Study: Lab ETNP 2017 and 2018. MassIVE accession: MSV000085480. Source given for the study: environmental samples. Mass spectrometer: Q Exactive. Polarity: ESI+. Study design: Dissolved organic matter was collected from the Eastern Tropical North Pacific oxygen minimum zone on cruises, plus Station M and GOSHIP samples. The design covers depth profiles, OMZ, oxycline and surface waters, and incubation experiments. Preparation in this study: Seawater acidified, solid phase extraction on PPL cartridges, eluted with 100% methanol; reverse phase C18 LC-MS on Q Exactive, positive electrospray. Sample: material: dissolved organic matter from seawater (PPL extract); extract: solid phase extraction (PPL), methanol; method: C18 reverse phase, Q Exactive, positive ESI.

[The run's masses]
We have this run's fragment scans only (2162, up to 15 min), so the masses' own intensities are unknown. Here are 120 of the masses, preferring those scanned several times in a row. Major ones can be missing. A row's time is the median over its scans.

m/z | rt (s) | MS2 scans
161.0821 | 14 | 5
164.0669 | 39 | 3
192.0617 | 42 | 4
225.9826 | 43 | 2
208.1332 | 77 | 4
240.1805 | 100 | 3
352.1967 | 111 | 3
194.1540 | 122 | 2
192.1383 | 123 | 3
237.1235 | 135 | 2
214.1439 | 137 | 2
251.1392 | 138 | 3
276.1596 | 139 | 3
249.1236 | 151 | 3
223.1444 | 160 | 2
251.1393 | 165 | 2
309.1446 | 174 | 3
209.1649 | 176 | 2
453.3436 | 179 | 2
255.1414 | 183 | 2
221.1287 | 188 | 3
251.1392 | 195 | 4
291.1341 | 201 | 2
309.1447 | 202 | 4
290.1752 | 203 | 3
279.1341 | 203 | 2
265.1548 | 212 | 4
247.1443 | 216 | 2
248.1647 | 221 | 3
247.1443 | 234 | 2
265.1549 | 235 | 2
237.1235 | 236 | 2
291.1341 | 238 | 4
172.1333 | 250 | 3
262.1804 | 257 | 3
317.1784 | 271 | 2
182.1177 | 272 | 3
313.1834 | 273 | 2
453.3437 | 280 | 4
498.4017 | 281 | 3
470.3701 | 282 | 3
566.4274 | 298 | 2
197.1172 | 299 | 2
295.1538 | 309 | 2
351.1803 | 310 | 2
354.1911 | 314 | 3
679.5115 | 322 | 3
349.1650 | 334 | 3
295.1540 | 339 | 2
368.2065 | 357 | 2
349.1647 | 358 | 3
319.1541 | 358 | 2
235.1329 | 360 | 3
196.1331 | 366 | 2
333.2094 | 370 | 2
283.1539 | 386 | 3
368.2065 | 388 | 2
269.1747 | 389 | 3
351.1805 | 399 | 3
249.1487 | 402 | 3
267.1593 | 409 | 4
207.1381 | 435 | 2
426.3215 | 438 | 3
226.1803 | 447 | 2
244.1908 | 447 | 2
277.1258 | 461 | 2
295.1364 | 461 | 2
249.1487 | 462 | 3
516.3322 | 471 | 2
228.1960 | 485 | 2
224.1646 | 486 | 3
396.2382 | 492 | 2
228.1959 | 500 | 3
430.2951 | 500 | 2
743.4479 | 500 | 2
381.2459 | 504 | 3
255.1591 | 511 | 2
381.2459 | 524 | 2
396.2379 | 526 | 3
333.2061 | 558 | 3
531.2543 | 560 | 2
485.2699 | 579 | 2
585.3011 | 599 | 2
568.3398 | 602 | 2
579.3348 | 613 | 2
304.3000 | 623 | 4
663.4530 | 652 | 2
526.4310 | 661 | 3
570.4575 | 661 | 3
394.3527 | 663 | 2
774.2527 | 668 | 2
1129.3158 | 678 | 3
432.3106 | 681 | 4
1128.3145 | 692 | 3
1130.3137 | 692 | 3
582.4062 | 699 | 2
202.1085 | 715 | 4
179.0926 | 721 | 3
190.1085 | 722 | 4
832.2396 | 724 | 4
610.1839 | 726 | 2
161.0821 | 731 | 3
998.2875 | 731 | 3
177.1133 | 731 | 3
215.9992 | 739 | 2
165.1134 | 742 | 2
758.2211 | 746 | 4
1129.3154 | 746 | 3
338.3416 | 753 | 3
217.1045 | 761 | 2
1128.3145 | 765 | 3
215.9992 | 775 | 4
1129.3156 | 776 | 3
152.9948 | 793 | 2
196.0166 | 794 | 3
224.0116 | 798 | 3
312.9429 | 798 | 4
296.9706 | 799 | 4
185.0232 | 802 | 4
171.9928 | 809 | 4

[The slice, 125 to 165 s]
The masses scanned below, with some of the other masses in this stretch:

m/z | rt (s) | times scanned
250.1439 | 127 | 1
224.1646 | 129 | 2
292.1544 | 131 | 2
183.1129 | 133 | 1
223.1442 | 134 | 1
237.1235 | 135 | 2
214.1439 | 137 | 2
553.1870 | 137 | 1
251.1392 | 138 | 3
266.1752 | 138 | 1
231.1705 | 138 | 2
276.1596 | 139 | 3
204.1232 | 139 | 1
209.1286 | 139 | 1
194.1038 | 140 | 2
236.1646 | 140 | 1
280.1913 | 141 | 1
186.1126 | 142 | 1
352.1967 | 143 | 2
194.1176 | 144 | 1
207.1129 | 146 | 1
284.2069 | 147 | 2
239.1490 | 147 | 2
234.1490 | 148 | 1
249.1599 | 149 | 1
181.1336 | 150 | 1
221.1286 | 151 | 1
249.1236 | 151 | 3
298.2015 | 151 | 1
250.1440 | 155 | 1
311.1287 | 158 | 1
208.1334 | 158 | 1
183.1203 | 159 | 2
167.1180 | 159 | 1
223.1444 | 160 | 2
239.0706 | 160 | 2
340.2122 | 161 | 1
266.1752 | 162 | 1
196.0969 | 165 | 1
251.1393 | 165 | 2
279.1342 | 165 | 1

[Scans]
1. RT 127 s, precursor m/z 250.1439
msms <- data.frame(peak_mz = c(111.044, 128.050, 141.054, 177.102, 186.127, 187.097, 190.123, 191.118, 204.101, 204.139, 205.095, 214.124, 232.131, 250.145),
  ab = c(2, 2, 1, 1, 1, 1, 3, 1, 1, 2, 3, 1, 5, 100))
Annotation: Ion formula probably C14H20NO3+. (p = 0.89).
Annotated peaks:
- 250.145 = C14H20NO3+ (precursor)
- 204.139 = C13H18NO+ (CH2O2 lost)
- 190.123 = C12H16NO+ (C2H4O2 lost)
- 186.127 = C13H16N+ (CH2O2 + H2O lost)
- 141.054 = C7H9O3+ (C7H11N lost)
- 128.050 = C9H6N+
- 111.044 = C6H7O2+ (C8H13NO lost)

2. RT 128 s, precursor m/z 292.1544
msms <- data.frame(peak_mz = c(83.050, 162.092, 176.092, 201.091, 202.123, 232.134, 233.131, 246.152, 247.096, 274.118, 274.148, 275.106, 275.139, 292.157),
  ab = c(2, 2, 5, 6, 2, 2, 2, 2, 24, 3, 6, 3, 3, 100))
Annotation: Losses from the precursor: C2H7N to 247.096, C3H9NO2 to 201.091. Candidate ion formulas, none certain: C16H22NO4+ 0.90. The first would be C16H21NO4 as [M+H]+. If C16H22NO4+: assigned ions: 247.096 C14H15O4+, 232.134 C14H18NO2+, 202.123 C13H16NO+, 201.091 C13H13O2+, 176.092 C7H14NO4+, 162.092 C10H12NO+, 83.050 C5H7O+. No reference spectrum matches.

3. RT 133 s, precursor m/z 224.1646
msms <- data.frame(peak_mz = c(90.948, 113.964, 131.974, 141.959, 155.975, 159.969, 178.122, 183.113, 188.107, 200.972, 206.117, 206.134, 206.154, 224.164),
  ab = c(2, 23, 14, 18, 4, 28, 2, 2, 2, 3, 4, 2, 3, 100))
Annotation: Ion formula probably C13H22NO2+. This scan alone may not settle the call.

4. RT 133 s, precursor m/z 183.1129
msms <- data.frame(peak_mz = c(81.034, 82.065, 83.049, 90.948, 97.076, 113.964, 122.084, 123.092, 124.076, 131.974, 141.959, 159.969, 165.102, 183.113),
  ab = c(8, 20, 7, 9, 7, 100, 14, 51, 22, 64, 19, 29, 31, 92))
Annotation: Ion formula probably C9H15N2O2+.

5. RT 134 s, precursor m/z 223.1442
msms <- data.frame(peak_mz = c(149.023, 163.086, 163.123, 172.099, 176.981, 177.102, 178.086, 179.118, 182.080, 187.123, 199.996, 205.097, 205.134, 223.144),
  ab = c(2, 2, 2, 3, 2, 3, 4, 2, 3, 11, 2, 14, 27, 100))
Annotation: Ion formula C12H19N2O2+; adduct and structure open. (p = 0.98).
Annotated peaks:
- 223.144 = C12H19N2O2+ (precursor)
- 205.134 = C12H17N2O+ (H2O lost)
- 187.123 = C12H15N2+ (2 H2O lost)
- 179.118 = C10H15N2O+ (C2H4O lost)
- 178.086 = C10H12NO2+ (C2H7N lost)
- 177.102 = C10H13N2O+ (C2H6O lost)
- 172.099 = C11H12N2+•
- 163.123 = C10H15N2+ (C2H4O2 lost)
- 163.086 = C9H11N2O+ (C3H8O lost)

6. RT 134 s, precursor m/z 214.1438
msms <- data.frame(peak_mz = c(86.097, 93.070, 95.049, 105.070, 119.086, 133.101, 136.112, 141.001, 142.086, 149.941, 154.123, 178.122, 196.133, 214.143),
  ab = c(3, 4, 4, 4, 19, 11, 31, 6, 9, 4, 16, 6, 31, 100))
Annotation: Ion formula C11H20NO3+; adduct and structure open. (p = 0.99).
Annotated peaks:
- 214.143 = C11H20NO3+ (precursor)
- 196.133 = C11H18NO2+ (H2O lost)
- 178.122 = C11H16NO+ (2 H2O lost)
- 154.123 = C9H16NO+ (C2H4O2 lost)
- 142.086 = C7H12NO2+ (C4H8O lost)
- 136.112 = C9H14N+ (C2H6O3 lost)
- 133.101 = C10H13+
- 119.086 = C9H11+
- 105.070 = C8H9+
- 95.049 = C6H7O+ (C5H13NO2 lost)
- 93.070 = C7H9+ (C4H11NO3 lost)
- 86.097 = C5H12N+ (C6H8O3 lost)

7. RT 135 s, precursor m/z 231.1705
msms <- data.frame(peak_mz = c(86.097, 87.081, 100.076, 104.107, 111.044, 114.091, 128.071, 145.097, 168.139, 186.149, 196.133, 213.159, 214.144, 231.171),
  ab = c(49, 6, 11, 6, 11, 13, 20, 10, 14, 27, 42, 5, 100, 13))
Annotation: Ion formula C11H23N2O3+; adduct and structure open. (p = 1.00). Likely class: Fatty Acyls.
Annotated peaks:
- 231.171 = C11H23N2O3+ (precursor)
- 214.144 = C11H20NO3+ (NH3 lost)
- 213.159 = C11H21N2O2+ (H2O lost)
- 196.133 = C11H18NO2+ (H2O + NH3 lost)
- 186.149 = C10H20NO2+ (CH3NO lost)
- 168.139 = C10H18NO+ (CH5NO2 lost)
- 145.097 = C6H13N2O2+ (C5H10O lost)
- 128.071 = C6H10NO2+ (C5H13NO lost)
- 114.091 = C6H12NO+ (C5H11NO2 lost)
- 111.044 = C6H7O2+
- 104.107 = C5H14NO+ (C6H9NO2 lost)
- 100.076 = C5H10NO+ (C6H13NO2 lost)
- 87.081 = C5H11O+ (C6H12N2O2 lost)
- 86.097 = C5H12N+ (C6H11NO3 lost)

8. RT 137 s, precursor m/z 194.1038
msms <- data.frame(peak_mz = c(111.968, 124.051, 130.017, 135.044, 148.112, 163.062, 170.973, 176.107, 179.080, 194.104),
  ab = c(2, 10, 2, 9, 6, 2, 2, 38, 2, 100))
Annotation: Ion formula probably C8H12N5O+. This scan alone may not settle the call.

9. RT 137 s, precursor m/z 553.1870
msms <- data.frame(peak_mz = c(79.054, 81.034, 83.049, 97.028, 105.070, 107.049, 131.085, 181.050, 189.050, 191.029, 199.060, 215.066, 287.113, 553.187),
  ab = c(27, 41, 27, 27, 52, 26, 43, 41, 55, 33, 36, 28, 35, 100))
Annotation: By mass alone: 131.085 C10H11+, 107.049 C7H7O+, 105.070 C8H9+, 97.028 C5H5O2+, 83.049 C5H7O+, 81.034 C5H5O+, 79.054 C6H7+. No confident formula. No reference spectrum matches.

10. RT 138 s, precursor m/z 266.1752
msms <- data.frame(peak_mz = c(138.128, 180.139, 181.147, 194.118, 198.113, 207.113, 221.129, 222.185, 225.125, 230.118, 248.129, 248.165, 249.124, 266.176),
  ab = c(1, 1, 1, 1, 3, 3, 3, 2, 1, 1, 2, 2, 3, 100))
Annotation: Ion formula C15H24NO3+; adduct and structure open.

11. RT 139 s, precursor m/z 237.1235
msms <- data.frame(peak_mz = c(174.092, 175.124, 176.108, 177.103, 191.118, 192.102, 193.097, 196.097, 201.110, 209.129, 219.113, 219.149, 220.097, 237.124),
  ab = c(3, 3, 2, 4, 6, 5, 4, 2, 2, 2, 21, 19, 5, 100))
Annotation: Ion formula C12H17N2O3+; adduct and structure open. (p = 0.99).
Annotated peaks:
- 237.124 = C12H17N2O3+ (precursor)
- 220.097 = C12H14NO3+ (NH3 lost)
- 219.113 = C12H15N2O2+ (H2O lost)
- 209.129 = C11H17N2O2+ (CO lost)
- 196.097 = C10H14NO3+ (C2H3N lost)
- 193.097 = C10H13N2O2+ (C2H4O lost)
- 192.102 = C11H14NO2+ (CH3NO lost)
- 191.118 = C11H15N2O+ (CH2O2 lost)
- 177.103 = C10H13N2O+ (C2H4O2 lost)
- 176.108 = C11H14NO+ (CH3NO2 lost)
- 175.124 = C11H15N2+ (CH2O3 lost)
- 174.092 = C11H12NO+ (CH5NO2 lost)

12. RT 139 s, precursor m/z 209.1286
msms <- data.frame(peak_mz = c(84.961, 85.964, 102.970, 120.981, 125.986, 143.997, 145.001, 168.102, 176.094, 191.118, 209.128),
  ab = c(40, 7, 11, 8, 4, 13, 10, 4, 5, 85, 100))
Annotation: Ion formula probably C11H17N2O2+. (p = 0.84).
Annotated peaks:
- 209.128 = C11H17N2O2+ (precursor)
- 191.118 = C11H15N2O+ (H2O lost)
- 168.102 = C9H14NO2+ (C2H3N lost)

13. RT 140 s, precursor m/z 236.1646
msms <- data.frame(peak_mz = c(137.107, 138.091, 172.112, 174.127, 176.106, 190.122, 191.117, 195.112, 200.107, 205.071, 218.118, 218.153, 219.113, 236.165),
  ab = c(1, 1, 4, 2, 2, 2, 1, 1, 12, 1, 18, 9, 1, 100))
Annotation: Ion formula probably C14H22NO2+.

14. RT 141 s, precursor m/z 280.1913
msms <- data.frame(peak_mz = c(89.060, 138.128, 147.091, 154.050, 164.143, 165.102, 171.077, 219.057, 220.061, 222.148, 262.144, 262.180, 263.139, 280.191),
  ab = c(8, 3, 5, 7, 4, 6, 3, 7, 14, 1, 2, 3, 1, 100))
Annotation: Ion formula probably C16H26NO3+. This scan alone may not settle the call.

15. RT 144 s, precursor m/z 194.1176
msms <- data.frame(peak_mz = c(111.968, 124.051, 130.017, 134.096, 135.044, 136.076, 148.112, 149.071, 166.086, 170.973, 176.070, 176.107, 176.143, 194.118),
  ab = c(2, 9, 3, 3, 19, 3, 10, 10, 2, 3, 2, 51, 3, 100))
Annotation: Likely formula C11H15NO2 ([M+H]+, ion C11H16NO2+). (p = 0.90).
Annotated peaks:
- 194.118 = C11H16NO2+ (precursor)
- 176.107 = C11H14NO+ (H2O lost)
- 166.086 = C9H12NO2+ (C2H4 lost)
- 148.112 = C10H14N+ (CH2O2 lost)
- 136.076 = C8H10NO+ (C3H6O lost)
- 135.044 = C8H7O2+ (C3H9N lost)
- 134.096 = C9H12N+ (C2H4O2 lost)

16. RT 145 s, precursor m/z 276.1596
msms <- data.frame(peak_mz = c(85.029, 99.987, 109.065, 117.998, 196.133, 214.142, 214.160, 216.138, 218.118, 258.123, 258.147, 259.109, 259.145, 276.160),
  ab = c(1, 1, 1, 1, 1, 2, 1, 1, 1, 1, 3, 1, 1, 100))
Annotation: Ion formula probably C16H22NO3+.

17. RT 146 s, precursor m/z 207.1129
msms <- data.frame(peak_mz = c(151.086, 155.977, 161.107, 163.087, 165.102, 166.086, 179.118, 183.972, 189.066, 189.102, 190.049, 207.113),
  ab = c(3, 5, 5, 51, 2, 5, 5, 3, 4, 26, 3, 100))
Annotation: Ion formula C11H15N2O2+; adduct and structure open. (p = 0.99).
Annotated peaks:
- 207.113 = C11H15N2O2+ (precursor)
- 189.102 = C11H13N2O+ (H2O lost)
- 179.118 = C10H15N2O+ (CO lost)
- 166.086 = C9H12NO2+ (C2H3N lost)
- 165.102 = C9H13N2O+ (C2H2O lost)
- 163.087 = C9H11N2O+ (C2H4O lost)
- 161.107 = C10H13N2+ (CH2O2 lost)
- 151.086 = C8H11N2O+ (C3H4O lost)

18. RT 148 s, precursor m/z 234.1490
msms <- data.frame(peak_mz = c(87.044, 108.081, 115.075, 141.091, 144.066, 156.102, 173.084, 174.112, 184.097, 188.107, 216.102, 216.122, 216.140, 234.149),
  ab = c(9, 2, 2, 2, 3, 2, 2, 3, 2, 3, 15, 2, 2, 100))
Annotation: Ion formula C14H20NO2+; adduct and structure open.

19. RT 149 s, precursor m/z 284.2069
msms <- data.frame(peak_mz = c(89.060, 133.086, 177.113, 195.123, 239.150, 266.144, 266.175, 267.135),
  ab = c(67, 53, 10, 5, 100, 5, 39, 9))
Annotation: Likely formula C12H26O6 ([M+NH4]+, ion C12H30NO6+). (p = 0.90). Likely class: Organooxygen compounds.
Possible structures for C12H26O6 [M+NH4]+ (probability):
- 3,6,9,12,15-Pentaoxaheptadecan-1-ol, CCOCCOCCOCCOCCOCCO 41%
- none of these 59%
Annotated peaks:
- 239.150 = C10H23O6+ (C2H7N lost)
- 195.123 = C8H19O5+ (C4H11NO lost)
- 133.086 = C6H13O3+
- 89.060 = C4H9O2+

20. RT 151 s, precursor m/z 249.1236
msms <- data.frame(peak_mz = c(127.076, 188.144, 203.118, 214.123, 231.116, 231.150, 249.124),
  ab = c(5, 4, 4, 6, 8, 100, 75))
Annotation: Ion formula C13H17N2O3+; adduct and structure open.

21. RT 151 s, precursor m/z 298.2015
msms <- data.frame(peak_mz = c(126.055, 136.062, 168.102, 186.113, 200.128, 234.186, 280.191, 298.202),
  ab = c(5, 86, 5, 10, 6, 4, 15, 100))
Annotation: Ion formula probably C16H28NO4+. This scan alone may not settle the call.

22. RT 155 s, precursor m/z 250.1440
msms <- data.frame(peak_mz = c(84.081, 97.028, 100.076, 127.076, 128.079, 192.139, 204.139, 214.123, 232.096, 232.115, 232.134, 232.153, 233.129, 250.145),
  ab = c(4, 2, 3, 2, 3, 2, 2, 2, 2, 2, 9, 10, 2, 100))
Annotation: Ion formula probably C14H20NO3+. (p = 0.89).
Annotated peaks:
- 250.145 = C14H20NO3+ (precursor)
- 232.134 = C14H18NO2+ (H2O lost)
- 214.123 = C14H16NO+ (2 H2O lost)
- 204.139 = C13H18NO+ (CH2O2 lost)
- 192.139 = C12H18NO+ (C2H2O2 lost)
- 127.076 = C7H11O2+ (C7H9NO lost)
- 100.076 = C5H10NO+ (C9H10O2 lost)
- 97.028 = C5H5O2+ (C9H15NO lost)
- 84.081 = C5H10N+ (C9H10O3 lost)

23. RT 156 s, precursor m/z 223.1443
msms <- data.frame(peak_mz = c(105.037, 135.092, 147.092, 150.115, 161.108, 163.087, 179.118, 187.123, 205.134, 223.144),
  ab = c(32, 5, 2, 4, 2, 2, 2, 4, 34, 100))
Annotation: Ion formula C12H19N2O2+; adduct and structure open. (p = 0.95).
Annotated peaks:
- 223.144 = C12H19N2O2+ (precursor)
- 205.134 = C12H17N2O+ (H2O lost)
- 187.123 = C12H15N2+ (2 H2O lost)
- 179.118 = C10H15N2O+ (C2H4O lost)
- 163.087 = C9H11N2O+ (C3H8O lost)
- 161.108 = C10H13N2+ (C2H6O2 lost)
- 150.115 = C9H14N2+•
- 147.092 = C9H11N2+ (C3H8O2 lost)
- 135.092 = C8H11N2+ (C4H8O2 lost)

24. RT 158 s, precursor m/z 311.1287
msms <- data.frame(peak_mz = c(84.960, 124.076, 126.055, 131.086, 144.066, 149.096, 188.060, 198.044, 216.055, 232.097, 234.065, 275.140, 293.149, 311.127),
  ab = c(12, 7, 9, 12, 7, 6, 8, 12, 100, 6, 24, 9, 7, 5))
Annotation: By mass alone: 149.096 C10H13O+, 144.066 C6H10NO3+, 131.086 C10H11+, 126.055 C6H8NO2+, 124.076 C7H10NO+. No confident formula. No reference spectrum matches.

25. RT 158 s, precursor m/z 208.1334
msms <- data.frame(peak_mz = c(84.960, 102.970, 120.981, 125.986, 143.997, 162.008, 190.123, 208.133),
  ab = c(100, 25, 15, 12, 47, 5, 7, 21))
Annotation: Ion formula probably C12H18NO2+. The call may need more than this one scan. Some main peaks are unassigned, so the spectrum may be mixed.

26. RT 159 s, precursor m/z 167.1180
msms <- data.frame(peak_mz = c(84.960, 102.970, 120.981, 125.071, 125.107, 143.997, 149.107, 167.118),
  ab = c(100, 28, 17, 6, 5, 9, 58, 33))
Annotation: Likely formula C9H14N2O ([M+H]+, ion C9H15N2O+). Some main peaks are unassigned, so the spectrum may be mixed.

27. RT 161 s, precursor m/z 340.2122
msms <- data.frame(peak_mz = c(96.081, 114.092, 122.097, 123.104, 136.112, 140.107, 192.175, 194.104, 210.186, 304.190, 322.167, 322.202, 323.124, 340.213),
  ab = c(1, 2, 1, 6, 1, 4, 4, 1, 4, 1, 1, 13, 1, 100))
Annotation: Ion formula probably C18H30NO5+. (p = 0.63).
Annotated peaks:
- 340.213 = C18H30NO5+ (precursor)
- 322.202 = C18H28NO4+ (H2O lost)
- 304.190 = C18H26NO3+ (2 H2O lost)
- 210.186 = C13H24NO+ (C5H6O4 lost)
- 192.175 = C13H22N+ (C5H8O5 lost)
- 140.107 = C8H14NO+
- 136.112 = C9H14N+
- 122.097 = C8H12N+
- 114.092 = C6H12NO+
- 96.081 = C6H10N+

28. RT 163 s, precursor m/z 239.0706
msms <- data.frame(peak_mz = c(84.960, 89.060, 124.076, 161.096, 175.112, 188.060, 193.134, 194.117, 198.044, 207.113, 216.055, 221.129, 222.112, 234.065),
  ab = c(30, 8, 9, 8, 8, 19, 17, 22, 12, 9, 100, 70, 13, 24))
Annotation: By mass alone: 124.076 C7H10NO+, 89.060 C4H9O2+. No confident formula. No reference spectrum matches.

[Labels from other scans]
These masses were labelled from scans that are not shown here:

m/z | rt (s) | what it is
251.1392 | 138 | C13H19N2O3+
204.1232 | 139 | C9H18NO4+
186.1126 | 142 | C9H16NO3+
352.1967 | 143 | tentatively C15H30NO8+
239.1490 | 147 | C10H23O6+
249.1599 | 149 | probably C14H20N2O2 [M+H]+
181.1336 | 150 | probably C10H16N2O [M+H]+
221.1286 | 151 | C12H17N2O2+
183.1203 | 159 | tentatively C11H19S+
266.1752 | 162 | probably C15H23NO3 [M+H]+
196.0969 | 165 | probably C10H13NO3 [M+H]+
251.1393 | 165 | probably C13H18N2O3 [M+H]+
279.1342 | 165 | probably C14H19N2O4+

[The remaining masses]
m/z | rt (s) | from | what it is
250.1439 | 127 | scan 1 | tentatively C14H20NO3+
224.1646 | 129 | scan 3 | tentatively C13H22NO2+
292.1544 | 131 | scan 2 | no label
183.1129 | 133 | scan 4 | tentatively C9H15N2O2+
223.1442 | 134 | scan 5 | C12H19N2O2+
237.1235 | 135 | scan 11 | C12H17N2O3+
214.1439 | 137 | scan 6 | C11H20NO3+
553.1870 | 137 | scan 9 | no label
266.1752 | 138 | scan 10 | probably C15H24NO3+
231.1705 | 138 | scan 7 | C11H23N2O3+
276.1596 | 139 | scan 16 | tentatively C16H22NO3+
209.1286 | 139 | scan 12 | tentatively C11H17N2O2+
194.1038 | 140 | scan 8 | tentatively C8H12N5O+
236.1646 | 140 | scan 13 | tentatively C14H22NO2+
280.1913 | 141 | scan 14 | tentatively C16H26NO3+
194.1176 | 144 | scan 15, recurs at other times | probably C11H15NO2 [M+H]+ (perhaps background, or a peak's tail)
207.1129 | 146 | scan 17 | C11H15N2O2+
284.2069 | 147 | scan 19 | probably C12H26O6 [M+NH4]+
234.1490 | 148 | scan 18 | probably C14H20NO2+
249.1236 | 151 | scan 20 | probably C13H17N2O3+
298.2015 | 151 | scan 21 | tentatively C16H28NO4+
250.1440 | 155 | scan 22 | tentatively C14H20NO3+
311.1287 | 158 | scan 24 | no label
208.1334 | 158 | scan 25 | tentatively C12H18NO2+ (the spectrum may be mixed)
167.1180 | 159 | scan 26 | probably C9H14N2O [M+H]+ (the spectrum may be mixed)
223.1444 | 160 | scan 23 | C12H19N2O2+
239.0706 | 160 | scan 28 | no label
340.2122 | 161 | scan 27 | tentatively C18H30NO5+